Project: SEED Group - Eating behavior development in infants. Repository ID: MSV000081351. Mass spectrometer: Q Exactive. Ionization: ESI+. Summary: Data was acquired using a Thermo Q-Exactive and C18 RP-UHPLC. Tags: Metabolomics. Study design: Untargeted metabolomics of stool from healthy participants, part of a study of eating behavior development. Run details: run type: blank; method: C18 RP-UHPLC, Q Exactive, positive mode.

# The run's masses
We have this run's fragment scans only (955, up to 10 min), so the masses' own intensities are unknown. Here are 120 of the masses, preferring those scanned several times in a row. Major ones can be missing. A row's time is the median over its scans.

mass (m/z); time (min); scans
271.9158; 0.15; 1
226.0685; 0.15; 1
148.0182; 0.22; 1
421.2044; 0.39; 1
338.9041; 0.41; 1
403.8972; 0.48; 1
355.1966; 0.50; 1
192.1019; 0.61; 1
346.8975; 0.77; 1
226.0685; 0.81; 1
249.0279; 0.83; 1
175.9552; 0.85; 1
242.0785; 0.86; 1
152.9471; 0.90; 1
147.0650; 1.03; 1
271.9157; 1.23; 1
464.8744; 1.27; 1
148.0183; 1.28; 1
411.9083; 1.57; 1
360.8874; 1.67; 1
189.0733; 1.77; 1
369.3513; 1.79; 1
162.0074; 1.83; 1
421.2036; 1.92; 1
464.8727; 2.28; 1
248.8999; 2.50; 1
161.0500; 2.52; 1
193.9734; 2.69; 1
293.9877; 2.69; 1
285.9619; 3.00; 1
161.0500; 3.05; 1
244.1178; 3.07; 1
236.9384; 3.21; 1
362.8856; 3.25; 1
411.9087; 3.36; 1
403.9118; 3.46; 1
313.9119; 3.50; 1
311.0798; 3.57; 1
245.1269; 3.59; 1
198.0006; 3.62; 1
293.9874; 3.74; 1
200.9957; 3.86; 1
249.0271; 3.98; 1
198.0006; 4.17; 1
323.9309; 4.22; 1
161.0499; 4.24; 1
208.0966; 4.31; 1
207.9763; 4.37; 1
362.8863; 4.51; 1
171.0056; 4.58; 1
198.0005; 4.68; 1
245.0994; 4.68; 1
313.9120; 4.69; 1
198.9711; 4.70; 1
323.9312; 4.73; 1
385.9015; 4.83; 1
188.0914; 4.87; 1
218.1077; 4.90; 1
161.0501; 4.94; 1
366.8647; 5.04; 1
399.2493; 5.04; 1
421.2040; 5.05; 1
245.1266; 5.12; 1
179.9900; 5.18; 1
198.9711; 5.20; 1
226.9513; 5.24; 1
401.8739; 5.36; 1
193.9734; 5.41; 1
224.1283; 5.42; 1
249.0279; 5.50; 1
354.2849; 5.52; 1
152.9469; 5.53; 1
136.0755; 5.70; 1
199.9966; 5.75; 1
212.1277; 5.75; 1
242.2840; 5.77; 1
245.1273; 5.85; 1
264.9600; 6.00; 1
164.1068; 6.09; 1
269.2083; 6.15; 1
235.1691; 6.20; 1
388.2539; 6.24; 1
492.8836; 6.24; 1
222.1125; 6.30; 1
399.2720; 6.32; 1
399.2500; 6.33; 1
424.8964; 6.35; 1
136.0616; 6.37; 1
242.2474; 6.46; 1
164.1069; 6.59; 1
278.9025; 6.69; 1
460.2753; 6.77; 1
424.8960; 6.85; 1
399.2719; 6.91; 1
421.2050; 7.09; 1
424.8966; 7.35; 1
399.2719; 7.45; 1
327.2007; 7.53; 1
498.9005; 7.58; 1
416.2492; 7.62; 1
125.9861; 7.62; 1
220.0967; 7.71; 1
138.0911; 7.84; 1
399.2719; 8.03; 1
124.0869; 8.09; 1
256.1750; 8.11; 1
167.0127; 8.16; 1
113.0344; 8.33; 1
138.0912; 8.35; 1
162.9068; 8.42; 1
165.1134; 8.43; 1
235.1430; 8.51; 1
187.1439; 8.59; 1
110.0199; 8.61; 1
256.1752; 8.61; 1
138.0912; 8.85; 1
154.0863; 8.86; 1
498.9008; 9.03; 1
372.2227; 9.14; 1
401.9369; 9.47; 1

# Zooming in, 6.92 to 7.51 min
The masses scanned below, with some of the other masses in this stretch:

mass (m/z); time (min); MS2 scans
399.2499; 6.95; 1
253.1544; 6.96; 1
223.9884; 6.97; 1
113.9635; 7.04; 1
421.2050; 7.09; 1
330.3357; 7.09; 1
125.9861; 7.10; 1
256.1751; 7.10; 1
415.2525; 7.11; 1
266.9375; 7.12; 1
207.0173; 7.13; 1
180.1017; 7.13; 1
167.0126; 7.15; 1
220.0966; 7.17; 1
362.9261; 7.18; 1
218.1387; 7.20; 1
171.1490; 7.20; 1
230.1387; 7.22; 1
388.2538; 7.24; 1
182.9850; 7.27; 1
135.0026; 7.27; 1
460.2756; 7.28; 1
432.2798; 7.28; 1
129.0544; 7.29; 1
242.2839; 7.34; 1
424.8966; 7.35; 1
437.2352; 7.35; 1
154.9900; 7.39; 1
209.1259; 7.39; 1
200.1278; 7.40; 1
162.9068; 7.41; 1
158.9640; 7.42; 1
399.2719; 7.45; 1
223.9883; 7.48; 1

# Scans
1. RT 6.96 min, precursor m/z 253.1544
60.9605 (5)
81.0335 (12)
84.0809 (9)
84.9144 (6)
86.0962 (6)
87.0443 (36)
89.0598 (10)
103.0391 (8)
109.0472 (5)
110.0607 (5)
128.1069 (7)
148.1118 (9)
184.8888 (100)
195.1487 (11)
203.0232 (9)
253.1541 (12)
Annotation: Tentative composition C13H21N2O3+. This ion alone may not settle the call. Much of the strong signal is not assigned to this ion.

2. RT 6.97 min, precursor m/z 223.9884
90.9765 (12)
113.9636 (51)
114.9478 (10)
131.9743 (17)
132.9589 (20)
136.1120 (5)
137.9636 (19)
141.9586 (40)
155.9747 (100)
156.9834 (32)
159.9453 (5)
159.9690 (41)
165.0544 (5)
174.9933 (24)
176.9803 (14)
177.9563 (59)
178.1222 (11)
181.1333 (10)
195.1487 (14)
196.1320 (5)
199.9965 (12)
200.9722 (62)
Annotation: Likely inorganic or metal-containing ion.

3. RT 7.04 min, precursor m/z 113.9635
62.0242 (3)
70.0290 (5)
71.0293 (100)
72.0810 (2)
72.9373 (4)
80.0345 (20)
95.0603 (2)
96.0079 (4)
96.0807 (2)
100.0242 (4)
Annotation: Reads as iron adduct ion (FeC2H4NO+). A better scan would help confirm this.

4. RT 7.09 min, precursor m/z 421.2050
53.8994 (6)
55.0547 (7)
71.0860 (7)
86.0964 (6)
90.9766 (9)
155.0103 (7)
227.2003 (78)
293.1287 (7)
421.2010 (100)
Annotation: By mass alone: 86.0964 C5H12N+, 71.0860 C5H11+, 55.0547 C4H7+.

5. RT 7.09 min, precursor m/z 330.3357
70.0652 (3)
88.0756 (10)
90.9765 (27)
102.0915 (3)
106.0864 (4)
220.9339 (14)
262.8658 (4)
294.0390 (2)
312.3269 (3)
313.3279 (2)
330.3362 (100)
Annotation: Ion formula C20H44NO2+; adduct and structure open.

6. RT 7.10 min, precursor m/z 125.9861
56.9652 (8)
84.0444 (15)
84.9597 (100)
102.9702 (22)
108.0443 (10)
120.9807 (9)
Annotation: Reads as calcium adduct ion (CaC3H4NO2+).

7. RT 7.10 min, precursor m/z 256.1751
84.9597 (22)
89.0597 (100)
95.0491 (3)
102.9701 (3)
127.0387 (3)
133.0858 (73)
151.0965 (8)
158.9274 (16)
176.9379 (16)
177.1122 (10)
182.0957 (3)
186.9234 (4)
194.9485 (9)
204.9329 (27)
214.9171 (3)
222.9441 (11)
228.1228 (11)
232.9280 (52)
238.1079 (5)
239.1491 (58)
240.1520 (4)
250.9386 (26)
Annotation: [M+NH4]+ of C10H22O6; best candidate, uncertain: pentaethylene glycol, OCCOCCOCCOCCOCCO. Likely class: Organooxygen compounds.
Structure candidates for C10H22O6 [M+NH4]+, most likely first:
pentaethylene glycol, OCCOCCOCCOCCOCCO, p=0.60
not listed, p=0.40
Annotated peaks:
239.1491 C10H23O6+
177.1122 C8H17O4+
151.0965 C6H15O4+
133.0858 C6H13O3+
89.0597 C4H9O2+

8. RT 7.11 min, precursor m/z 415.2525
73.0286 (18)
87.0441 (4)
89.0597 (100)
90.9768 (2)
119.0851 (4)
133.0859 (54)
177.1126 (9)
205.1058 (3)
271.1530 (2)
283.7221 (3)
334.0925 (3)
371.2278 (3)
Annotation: [M+H]+ of C18H38O10, probably Nonaethylene glycol, OCCOCCOCCOCCOCCOCCOCCOCCOCCO. A better scan would help confirm this.
Structure candidates for C18H38O10 [M+H]+, most likely first:
Nonaethylene glycol, OCCOCCOCCOCCOCCOCCOCCOCCOCCO, p=0.73
not listed, p=0.27
Annotated peaks:
177.1126 C8H17O4+ (*CCOCCOCCOCCO)
133.0859 C6H13O3+ (*CCOCCOCCO)
119.0851 C9H11+
89.0597 C4H9O2+ (*CCOCCO)
73.0286 C3H5O2+

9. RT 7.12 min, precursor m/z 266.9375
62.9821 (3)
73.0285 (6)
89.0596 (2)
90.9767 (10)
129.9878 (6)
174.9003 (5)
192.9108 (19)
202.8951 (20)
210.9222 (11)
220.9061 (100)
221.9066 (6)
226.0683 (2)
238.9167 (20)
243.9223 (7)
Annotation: Likely inorganic or metal-containing ion.

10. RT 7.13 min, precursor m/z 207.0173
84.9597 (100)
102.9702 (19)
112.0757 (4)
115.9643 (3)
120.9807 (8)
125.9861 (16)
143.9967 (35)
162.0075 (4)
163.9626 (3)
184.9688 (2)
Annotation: Likely inorganic or metal-containing ion.

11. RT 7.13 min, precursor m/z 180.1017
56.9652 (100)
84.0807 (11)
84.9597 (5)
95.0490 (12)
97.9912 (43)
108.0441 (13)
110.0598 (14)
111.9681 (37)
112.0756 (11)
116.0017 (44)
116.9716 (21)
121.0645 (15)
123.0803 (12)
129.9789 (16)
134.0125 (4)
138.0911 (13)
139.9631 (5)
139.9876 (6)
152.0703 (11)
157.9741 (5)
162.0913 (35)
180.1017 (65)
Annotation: C10H14NO2+; most likely C10H13NO2 as [M+H]+. No structure assigned.

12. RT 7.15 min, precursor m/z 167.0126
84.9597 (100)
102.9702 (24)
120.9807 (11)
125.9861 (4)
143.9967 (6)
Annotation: Likely inorganic or metal-containing ion.

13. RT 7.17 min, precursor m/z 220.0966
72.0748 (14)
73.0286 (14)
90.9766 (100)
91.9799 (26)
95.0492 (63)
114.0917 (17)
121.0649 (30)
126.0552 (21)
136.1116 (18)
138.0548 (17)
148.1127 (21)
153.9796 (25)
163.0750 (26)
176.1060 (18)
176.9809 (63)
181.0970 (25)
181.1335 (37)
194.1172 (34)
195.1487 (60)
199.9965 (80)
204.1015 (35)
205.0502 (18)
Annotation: Ion formula C12H14NO3+; adduct and structure open. This ion alone may not settle the call. Much of the strong signal is not assigned to this ion.

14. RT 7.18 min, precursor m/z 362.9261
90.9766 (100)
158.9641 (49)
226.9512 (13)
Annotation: Likely salt cluster ion.

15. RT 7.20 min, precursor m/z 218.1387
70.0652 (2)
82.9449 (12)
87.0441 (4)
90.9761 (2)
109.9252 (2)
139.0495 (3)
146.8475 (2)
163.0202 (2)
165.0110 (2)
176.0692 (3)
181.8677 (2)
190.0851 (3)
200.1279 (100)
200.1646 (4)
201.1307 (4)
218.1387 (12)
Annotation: Ion formula C10H20NO4+; adduct and structure open. A better scan would help confirm this.
Annotated peaks:
218.1387 C10H20NO4+ precursor
200.1279 C10H18NO3+

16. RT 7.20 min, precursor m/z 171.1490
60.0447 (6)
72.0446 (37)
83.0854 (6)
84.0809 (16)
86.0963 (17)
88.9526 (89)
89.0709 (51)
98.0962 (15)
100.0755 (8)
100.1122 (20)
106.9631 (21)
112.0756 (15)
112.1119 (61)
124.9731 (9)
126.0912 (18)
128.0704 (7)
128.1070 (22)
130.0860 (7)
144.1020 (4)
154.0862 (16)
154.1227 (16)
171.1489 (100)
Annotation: C9H19N2O+; most likely C9H18N2O as [M+H]+. No structure assigned.
Structure candidates for C9H18N2O [M+H]+, most likely first:
3-(cyclohexylamino)propanamide, NC(=O)CCNC1CCCCC1, p=0.41
not listed, p=0.59
Annotated peaks:
171.1489 C9H19N2O+ precursor
154.1227 C9H16NO+
128.1070 C7H14NO+
126.0912 C7H12NO+
112.1119 C7H14N+
112.0756 C6H10NO+
100.1122 C6H14N+
100.0755 C5H10NO+
98.0962 C6H12N+
89.0709 C3H9N2O+
86.0963 C5H12N+
84.0809 C5H10N+
83.0854 C6H11+
72.0446 C3H6NO+
60.0447 C2H6NO+

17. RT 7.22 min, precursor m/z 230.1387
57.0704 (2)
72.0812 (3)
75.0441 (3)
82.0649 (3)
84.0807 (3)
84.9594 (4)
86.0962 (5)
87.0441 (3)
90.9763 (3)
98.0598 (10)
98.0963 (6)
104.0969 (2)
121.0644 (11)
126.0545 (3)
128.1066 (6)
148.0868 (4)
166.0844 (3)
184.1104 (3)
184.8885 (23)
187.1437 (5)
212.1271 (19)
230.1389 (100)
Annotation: Tentative composition C11H20NO4+. A better scan would help confirm this.
Annotated peaks:
230.1389 C11H20NO4+ precursor
212.1271 C11H18NO3+
128.1066 C7H14NO+
126.0545 C6H8NO2+
121.0644 C8H9O+
98.0963 C6H12N+
98.0598 C5H8NO+
87.0441 C4H7O2+
86.0962 C5H12N+
84.0807 C5H10N+
82.0649 C5H8N+
75.0441 C3H7O2+
72.0812 C4H10N+
57.0704 C4H9+

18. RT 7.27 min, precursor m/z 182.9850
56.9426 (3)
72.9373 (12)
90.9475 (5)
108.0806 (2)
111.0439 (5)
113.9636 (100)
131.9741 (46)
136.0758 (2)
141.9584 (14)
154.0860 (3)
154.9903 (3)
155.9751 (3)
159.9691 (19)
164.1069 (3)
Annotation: Likely inorganic or metal-containing ion.

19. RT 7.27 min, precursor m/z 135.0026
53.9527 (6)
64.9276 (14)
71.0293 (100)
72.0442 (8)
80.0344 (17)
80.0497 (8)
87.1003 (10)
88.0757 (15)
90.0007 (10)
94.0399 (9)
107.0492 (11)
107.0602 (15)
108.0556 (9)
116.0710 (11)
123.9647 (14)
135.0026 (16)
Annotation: No annotation.

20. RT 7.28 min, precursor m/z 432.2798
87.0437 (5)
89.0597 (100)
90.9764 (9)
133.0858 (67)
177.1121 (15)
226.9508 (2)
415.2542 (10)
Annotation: [M+NH4]+ of C18H38O10, probably Nonaethylene glycol, OCCOCCOCCOCCOCCOCCOCCOCCOCCO. Likely class: Organooxygen compounds.
Structure candidates for C18H38O10 [M+NH4]+, most likely first:
Nonaethylene glycol, OCCOCCOCCOCCOCCOCCOCCOCCOCCO, p=0.87
not listed, p=0.13
Annotated peaks:
415.2542 C18H39O10+
177.1121 C8H17O4+ (*CCOCCOCCOCCO)
133.0858 C6H13O3+ (*CCOCCOCCO)
89.0597 C4H9O2+ (*CCOCCO)
87.0437 C4H7O2+

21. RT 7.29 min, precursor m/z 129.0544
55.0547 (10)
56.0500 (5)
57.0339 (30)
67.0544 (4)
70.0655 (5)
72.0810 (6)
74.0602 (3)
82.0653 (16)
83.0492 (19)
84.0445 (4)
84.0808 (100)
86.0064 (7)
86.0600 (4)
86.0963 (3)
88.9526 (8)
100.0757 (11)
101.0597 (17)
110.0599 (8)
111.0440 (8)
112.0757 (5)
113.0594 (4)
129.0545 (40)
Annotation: Neutral losses: CO to 101.0597, CH2O2 to 83.0492. By mass alone: 111.0440 C6H7O2+, 101.0597 C5H9O2+, 83.0492 C5H7O+, 57.0339 C3H5O+, 55.0547 C4H7+.

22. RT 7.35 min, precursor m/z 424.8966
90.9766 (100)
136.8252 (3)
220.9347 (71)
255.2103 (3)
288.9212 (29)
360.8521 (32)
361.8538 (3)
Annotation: Likely inorganic or metal-containing ion.

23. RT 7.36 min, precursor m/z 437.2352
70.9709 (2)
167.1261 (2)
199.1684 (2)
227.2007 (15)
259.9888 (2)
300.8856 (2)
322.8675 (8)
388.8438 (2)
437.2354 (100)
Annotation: Ion formula C18H38NaO10+; adduct and structure open. This ion alone may not settle the call.

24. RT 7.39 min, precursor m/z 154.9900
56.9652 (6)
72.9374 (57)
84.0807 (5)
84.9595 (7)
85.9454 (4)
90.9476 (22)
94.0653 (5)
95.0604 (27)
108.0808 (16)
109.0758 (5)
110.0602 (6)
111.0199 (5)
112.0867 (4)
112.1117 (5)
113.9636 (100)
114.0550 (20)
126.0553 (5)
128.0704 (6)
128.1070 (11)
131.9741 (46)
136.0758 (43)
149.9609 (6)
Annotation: Reads as iron adduct ion (FeC4H7N2O+).

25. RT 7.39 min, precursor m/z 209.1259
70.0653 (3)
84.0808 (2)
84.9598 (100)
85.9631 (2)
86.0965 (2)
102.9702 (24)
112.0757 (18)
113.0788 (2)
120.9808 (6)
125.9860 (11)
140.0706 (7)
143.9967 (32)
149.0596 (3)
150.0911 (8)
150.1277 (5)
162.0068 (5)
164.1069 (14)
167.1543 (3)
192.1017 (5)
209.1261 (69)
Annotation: Tentative composition C9H18N2NaO2+. This ion alone may not settle the call. Much of the strong signal is not assigned to this ion.

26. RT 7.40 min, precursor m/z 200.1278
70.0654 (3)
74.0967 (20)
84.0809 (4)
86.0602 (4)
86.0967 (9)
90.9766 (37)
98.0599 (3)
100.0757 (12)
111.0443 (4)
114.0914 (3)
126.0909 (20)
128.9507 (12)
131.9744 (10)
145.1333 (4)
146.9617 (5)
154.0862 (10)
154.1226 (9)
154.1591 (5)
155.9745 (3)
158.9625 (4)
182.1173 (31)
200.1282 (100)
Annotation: Ion formula C10H18NO3+; adduct and structure open.
Annotated peaks:
200.1282 C10H18NO3+ precursor
182.1173 C10H16NO2+
154.1226 C9H16NO+
154.0862 C8H12NO2+
126.0909 C7H12NO+
114.0914 C6H12NO+
111.0443 C6H7O2+
100.0757 C5H10NO+
98.0599 C5H8NO+
86.0967 C5H12N+
86.0602 C4H8NO+
84.0809 C5H10N+
74.0967 C4H12N+
70.0654 C4H8N+

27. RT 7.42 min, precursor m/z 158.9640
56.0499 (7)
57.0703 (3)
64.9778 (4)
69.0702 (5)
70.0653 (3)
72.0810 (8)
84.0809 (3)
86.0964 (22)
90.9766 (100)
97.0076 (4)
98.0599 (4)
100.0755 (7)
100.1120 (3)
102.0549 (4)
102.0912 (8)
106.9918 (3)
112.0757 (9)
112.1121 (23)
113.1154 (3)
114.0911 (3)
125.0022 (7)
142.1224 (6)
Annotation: Not annotated.

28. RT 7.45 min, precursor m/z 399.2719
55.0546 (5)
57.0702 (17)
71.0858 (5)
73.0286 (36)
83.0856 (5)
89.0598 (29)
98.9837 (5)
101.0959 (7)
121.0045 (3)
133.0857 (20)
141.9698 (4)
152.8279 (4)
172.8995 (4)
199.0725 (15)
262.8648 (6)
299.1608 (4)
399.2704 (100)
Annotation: By mass alone: 89.0598 C4H9O2+, 83.0856 C6H11+, 73.0286 C3H5O2+, 71.0858 C5H11+, 57.0702 C4H9+, 55.0546 C4H7+. Often a marker: 89.0598 (polyethylene glycol unit); isomers are possible. Ranked ion formulas (unconfirmed): C20H40NaO6+ 0.18.

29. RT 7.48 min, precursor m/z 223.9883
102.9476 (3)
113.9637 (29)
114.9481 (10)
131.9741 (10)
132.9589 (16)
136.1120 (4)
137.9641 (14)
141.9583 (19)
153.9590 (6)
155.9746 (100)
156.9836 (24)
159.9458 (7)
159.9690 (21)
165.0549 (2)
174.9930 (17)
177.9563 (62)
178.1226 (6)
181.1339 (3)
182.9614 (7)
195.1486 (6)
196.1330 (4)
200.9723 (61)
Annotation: Likely inorganic or metal-containing ion.

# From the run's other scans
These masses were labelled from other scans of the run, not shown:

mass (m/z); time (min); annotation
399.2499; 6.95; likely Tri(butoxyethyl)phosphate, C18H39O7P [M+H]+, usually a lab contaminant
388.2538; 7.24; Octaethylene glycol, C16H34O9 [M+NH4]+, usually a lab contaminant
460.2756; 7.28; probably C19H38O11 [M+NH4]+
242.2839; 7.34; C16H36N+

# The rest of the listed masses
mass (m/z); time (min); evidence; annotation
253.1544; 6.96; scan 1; tentatively C13H21N2O3+ (the spectrum may be mixed)
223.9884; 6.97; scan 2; probably an inorganic or metal-containing ion
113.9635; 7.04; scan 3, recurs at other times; probably an iron adduct ion (perhaps background, or a peak's tail)
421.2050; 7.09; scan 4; unassigned
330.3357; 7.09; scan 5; probably C20H44NO2+
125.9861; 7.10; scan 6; probably a calcium adduct ion
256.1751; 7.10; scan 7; tentatively pentaethylene glycol, C10H22O6 [M+NH4]+, usually a lab contaminant
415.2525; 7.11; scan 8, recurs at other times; likely Nonaethylene glycol, C18H38O10 [M+H]+, usually a lab contaminant (perhaps background, or a peak's tail)
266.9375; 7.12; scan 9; probably an inorganic or metal-containing ion
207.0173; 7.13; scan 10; probably an inorganic or metal-containing ion
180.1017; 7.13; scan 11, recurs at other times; probably C10H13NO2 [M+H]+ (perhaps background, or a peak's tail)
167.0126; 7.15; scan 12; probably an inorganic or metal-containing ion
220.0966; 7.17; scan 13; probably C12H14NO3+ (the spectrum may be mixed)
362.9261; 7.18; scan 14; probably a salt cluster ion
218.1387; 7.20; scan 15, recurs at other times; probably C10H20NO4+ (perhaps background, or a peak's tail)
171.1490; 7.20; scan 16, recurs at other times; probably C9H18N2O [M+H]+ (perhaps background, or a peak's tail)
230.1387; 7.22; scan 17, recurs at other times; tentatively C11H20NO4+ (perhaps background, or a peak's tail)
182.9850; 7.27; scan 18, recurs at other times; probably an inorganic or metal-containing ion (perhaps background, or a peak's tail)
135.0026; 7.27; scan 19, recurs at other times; unassigned (perhaps background, or a peak's tail)
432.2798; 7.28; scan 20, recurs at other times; likely Nonaethylene glycol, C18H38O10 [M+NH4]+, usually a lab contaminant (perhaps background, or a peak's tail)
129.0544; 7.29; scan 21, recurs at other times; unassigned (perhaps background, or a peak's tail)
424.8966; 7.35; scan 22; probably an inorganic or metal-containing ion
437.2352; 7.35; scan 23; probably C18H38NaO10+
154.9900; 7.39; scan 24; probably an iron adduct ion
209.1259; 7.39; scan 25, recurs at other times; tentatively C9H18N2NaO2+ (the spectrum may be mixed) (perhaps background, or a peak's tail)
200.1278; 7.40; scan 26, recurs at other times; C10H18NO3+ (perhaps background, or a peak's tail)
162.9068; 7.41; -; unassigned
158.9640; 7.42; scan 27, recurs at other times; unassigned (perhaps background, or a peak's tail)
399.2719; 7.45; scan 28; unassigned
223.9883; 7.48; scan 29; probably an inorganic or metal-containing ion